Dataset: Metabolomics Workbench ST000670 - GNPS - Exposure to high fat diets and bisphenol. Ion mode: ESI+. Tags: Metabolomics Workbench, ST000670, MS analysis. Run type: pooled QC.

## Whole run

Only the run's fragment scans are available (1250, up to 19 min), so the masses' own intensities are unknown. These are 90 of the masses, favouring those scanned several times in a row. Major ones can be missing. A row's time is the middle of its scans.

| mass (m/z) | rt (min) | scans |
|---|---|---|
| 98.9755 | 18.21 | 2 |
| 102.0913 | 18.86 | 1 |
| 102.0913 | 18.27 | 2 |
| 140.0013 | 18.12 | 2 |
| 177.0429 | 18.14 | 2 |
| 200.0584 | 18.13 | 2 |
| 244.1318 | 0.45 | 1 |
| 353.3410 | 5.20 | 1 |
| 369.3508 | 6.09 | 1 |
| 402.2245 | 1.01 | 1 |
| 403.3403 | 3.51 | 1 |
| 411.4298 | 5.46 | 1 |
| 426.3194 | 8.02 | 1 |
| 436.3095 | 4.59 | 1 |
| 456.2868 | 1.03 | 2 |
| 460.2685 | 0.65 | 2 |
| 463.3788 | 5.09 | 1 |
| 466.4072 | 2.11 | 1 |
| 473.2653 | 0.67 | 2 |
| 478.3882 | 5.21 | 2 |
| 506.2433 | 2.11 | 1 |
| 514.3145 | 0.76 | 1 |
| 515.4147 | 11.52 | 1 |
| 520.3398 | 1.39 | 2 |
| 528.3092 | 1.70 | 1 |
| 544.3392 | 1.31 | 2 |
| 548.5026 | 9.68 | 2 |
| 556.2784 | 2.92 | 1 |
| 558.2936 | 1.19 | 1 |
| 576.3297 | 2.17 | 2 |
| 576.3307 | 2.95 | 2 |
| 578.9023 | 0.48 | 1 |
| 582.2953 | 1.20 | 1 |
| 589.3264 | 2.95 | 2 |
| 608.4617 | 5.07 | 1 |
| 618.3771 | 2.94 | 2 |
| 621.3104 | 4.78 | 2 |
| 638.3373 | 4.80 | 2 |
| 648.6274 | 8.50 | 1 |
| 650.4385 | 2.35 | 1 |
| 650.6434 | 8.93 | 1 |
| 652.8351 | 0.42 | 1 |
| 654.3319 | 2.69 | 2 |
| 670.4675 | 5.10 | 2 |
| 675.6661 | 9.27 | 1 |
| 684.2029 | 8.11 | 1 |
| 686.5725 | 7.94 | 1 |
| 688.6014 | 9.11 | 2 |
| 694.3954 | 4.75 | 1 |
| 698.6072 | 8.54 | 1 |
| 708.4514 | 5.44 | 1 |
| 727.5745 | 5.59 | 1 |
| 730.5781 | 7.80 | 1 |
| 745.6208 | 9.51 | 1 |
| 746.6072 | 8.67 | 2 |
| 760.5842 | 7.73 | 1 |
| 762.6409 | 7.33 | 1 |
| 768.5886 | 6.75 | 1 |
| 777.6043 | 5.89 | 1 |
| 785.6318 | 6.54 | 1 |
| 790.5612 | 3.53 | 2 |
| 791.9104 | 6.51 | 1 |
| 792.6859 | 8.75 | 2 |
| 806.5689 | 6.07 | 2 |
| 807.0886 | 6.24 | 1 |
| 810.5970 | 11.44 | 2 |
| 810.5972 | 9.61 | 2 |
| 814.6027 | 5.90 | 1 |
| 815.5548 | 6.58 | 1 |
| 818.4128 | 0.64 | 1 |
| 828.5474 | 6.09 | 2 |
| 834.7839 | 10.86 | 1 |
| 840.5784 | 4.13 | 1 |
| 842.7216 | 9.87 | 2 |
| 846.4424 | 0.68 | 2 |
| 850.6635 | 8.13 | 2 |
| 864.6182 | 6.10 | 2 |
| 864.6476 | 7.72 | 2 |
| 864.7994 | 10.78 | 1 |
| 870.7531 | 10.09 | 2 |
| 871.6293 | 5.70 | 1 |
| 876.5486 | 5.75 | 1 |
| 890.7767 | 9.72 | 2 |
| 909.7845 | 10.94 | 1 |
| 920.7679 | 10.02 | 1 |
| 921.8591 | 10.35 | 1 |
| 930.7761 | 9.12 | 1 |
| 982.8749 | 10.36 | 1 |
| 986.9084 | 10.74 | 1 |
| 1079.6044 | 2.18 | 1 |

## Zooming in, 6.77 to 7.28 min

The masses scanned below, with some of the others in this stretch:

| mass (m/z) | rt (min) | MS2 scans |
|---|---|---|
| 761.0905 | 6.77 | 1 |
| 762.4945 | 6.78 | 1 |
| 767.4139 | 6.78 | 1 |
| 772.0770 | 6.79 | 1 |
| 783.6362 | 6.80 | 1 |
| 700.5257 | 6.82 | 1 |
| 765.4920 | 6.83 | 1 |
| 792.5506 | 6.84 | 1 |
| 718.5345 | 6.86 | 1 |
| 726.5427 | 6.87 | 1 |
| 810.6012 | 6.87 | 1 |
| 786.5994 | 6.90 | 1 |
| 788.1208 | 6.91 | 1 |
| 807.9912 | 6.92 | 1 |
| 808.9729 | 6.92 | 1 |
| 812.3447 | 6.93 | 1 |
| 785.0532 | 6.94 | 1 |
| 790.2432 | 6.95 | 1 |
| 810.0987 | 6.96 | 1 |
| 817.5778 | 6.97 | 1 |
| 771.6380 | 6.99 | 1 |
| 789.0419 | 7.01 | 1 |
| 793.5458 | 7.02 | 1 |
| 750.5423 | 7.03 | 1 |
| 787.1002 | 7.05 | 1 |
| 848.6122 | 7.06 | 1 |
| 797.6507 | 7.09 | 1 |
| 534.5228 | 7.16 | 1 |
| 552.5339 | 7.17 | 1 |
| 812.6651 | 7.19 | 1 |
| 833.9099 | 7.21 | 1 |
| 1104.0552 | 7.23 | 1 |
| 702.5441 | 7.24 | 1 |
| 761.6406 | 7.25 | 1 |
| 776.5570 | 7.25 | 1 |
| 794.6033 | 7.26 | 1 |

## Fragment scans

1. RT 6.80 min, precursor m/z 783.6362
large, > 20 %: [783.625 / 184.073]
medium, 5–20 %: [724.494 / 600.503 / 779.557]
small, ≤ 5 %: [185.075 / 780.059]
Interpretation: Lipid: SM 40:3;O2 (C45H87N2O6P, [M+H]+).
Annotated peaks:
184.073 C5H15NO4P+

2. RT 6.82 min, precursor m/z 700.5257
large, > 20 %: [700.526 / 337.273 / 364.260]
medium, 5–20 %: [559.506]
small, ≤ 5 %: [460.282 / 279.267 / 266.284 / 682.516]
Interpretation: The ion is C39H75NO7P+. Class: Glycerophospholipids.
Annotated peaks:
279.267 C19H35O+
337.273 C21H37O3+
364.260 C18H39NO4P+
460.282 C23H43NO6P+
559.506 C37H67O3+
700.526 precursor

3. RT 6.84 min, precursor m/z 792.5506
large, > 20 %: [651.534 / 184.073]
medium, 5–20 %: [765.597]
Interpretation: The ion is C45H79NO8P+.
Annotated peaks:
184.073 C5H15NO4P+
651.534 C43H71O4+

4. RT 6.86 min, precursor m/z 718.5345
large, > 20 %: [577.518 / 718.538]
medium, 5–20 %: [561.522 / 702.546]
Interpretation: The ion is C39H77NO8P+.
Annotated peaks:
561.522 C37H69O3+
577.518 C37H69O4+
718.538 precursor

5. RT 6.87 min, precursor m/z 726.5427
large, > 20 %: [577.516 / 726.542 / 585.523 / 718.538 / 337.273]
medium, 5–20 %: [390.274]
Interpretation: The ion is C41H77NO7P+. Class: Glycerophospholipids.
Annotated peaks:
337.273 C21H37O3+
577.516 C37H69O4+
585.523 C39H69O3+
726.542 precursor

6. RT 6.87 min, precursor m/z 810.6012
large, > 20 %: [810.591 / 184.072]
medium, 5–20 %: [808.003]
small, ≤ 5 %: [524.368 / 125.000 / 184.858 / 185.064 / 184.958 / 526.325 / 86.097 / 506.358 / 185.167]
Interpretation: Level 3: PC 38:4 | C46H84NO8P | [M+H]+.
Annotated peaks:
125.000 C2H6O4P+
184.072 C5H15NO4P+
524.368 C26H55NO7P+
810.591 precursor

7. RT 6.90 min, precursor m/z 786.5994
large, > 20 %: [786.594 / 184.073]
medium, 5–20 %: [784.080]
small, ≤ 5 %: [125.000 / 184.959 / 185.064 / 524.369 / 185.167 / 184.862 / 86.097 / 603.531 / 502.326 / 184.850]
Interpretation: Level 3: PC 36:2 | C44H84NO8P | [M+H]+.
Annotated peaks:
125.000 C2H6O4P+
184.073 C5H15NO4P+
524.369 C26H55NO7P+
786.594 precursor

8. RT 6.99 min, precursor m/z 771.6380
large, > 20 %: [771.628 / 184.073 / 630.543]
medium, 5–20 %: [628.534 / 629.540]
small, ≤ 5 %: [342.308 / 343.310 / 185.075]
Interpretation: Lipid: SM 39:2;O2 (C44H87N2O6P, [M+H]+).
Annotated peaks:
184.073 C5H15NO4P+
343.310 C23H39N2+
771.628 precursor

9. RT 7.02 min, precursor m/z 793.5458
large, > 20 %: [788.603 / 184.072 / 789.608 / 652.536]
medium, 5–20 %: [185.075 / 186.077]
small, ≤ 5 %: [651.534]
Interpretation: Tentative composition C44H78N2O8P+.

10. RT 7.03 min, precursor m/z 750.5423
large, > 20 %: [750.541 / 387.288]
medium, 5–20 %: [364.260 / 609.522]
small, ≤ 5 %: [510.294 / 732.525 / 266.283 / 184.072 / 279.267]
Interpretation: C43H77NO7P+; most likely C43H76NO7P as [M+H]+. No structure assigned. Class: Glycerophospholipids.
Annotated peaks:
364.260 C18H39NO4P+
387.288 C25H39O3+
750.541 precursor

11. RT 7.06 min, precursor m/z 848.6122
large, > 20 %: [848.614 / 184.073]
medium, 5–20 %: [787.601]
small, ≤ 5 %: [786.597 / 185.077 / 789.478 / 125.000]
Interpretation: Tentative composition C49H87NO8P+.
Annotated peaks:
184.073 C5H15NO4P+
787.601 C48H84O6P+
848.614 precursor

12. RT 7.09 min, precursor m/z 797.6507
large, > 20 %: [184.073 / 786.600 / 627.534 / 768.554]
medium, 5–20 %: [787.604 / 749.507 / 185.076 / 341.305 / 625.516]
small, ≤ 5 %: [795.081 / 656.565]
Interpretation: The ion is C46H90N2O6P+.
Annotated peaks:
184.073 C5H15NO4P+
341.305 C21H41O3+

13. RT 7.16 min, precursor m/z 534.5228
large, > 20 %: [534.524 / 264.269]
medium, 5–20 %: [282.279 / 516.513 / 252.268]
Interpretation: The ion is C35H68NO2+.
Annotated peaks:
252.268 C17H34N+
264.269 C18H34N+
282.279 C18H36NO+
516.513 C35H66NO+
534.524 precursor

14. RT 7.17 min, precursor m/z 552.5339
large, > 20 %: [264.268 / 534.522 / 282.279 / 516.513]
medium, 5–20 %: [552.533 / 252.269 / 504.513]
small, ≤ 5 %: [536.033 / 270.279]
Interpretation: [M+H]+ of Cer 18:1;O2/17:0, C35H69NO3 (rule-based lipid annotation).
Annotated peaks:
252.269 C17H34N+
264.268 C18H34N+
282.279 C18H36NO+
504.513 C34H66NO+
516.513 C35H66NO+
534.522 C35H68NO2+
552.533 precursor

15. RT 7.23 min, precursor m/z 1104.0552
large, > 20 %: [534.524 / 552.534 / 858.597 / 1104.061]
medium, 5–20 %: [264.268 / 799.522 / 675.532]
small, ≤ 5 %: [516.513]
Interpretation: Tentative composition C70H139N2O6+. Much of the strong signal is not assigned to this ion.

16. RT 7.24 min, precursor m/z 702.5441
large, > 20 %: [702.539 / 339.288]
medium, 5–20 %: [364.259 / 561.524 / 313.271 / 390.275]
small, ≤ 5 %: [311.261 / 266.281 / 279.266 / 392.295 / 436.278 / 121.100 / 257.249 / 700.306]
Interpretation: C39H77NO7P+; most likely C39H76NO7P as [M+H]+. No structure assigned.
Annotated peaks:
121.100 C9H13+
339.288 C21H39O3+
364.259 C18H39NO4P+
390.275 C20H41NO4P+
561.524 C37H69O3+
702.539 precursor

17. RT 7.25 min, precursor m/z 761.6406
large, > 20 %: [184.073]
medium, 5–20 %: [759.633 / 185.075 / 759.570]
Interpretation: Likely the lipid SM 38:1;O2 (C43H87N2O6P, [M+H]+). The selected precursor is its M+2 isotope peak.

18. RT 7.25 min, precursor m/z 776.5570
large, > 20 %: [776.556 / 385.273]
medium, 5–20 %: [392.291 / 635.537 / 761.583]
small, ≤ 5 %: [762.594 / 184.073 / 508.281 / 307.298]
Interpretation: The ion is C45H79NO7P+. Class: Glycerophospholipids.
Annotated peaks:
184.073 C5H15NO4P+
392.291 C20H43NO4P+
508.281 C27H43NO6P+
776.556 precursor

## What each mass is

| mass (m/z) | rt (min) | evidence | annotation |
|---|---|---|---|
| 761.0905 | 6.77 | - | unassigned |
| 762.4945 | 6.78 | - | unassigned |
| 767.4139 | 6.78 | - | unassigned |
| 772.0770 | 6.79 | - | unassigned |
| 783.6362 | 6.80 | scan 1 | SM 40:3;O2, C45H87N2O6P [M+H]+ |
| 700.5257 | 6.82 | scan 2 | C39H75NO7P+ |
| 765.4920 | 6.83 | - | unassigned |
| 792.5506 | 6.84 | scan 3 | C45H79NO8P+ |
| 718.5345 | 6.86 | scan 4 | C39H77NO8P+ |
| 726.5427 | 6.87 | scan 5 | C41H77NO7P+ |
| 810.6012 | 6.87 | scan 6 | PC 38:4, C46H84NO8P [M+H]+ |
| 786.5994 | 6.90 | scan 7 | PC 36:2, C44H84NO8P [M+H]+ |
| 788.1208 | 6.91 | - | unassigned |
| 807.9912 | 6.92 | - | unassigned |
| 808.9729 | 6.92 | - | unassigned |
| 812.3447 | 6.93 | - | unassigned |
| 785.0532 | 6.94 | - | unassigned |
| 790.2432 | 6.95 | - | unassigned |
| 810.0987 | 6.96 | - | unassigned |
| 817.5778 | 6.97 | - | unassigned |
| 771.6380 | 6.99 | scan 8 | SM 39:2;O2, C44H87N2O6P [M+H]+ |
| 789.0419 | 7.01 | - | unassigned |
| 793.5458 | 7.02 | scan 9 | tentatively C44H78N2O8P+ |
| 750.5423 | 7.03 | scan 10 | probably C43H76NO7P [M+H]+ |
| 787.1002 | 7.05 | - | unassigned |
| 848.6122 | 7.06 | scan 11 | tentatively C49H87NO8P+ |
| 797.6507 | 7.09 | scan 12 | C46H90N2O6P+ |
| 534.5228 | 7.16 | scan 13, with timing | probably [M+H-H2O]+ of the molecule that gives 552.5339 (Cer 18:1;O2/17:0) |
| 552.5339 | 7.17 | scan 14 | Cer 18:1;O2/17:0, C35H69NO3 [M+H]+ |
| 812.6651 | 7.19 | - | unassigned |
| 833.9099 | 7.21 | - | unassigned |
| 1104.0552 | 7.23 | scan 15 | tentatively C70H139N2O6+ (the spectrum may be mixed) |
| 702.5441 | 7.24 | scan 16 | probably C39H76NO7P [M+H]+ |
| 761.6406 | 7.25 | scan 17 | perhaps an isotope peak of C43H88N2O6P+ |
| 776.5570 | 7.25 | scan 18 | C45H79NO7P+ |
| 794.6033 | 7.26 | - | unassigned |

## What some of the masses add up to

- At 7.17 min, 2 masses probably come from one molecule, Cer 18:1;O2/17:0 (C35H69NO3): 552.5339 [M+H]+ and 534.5228 [M+H-H2O]+.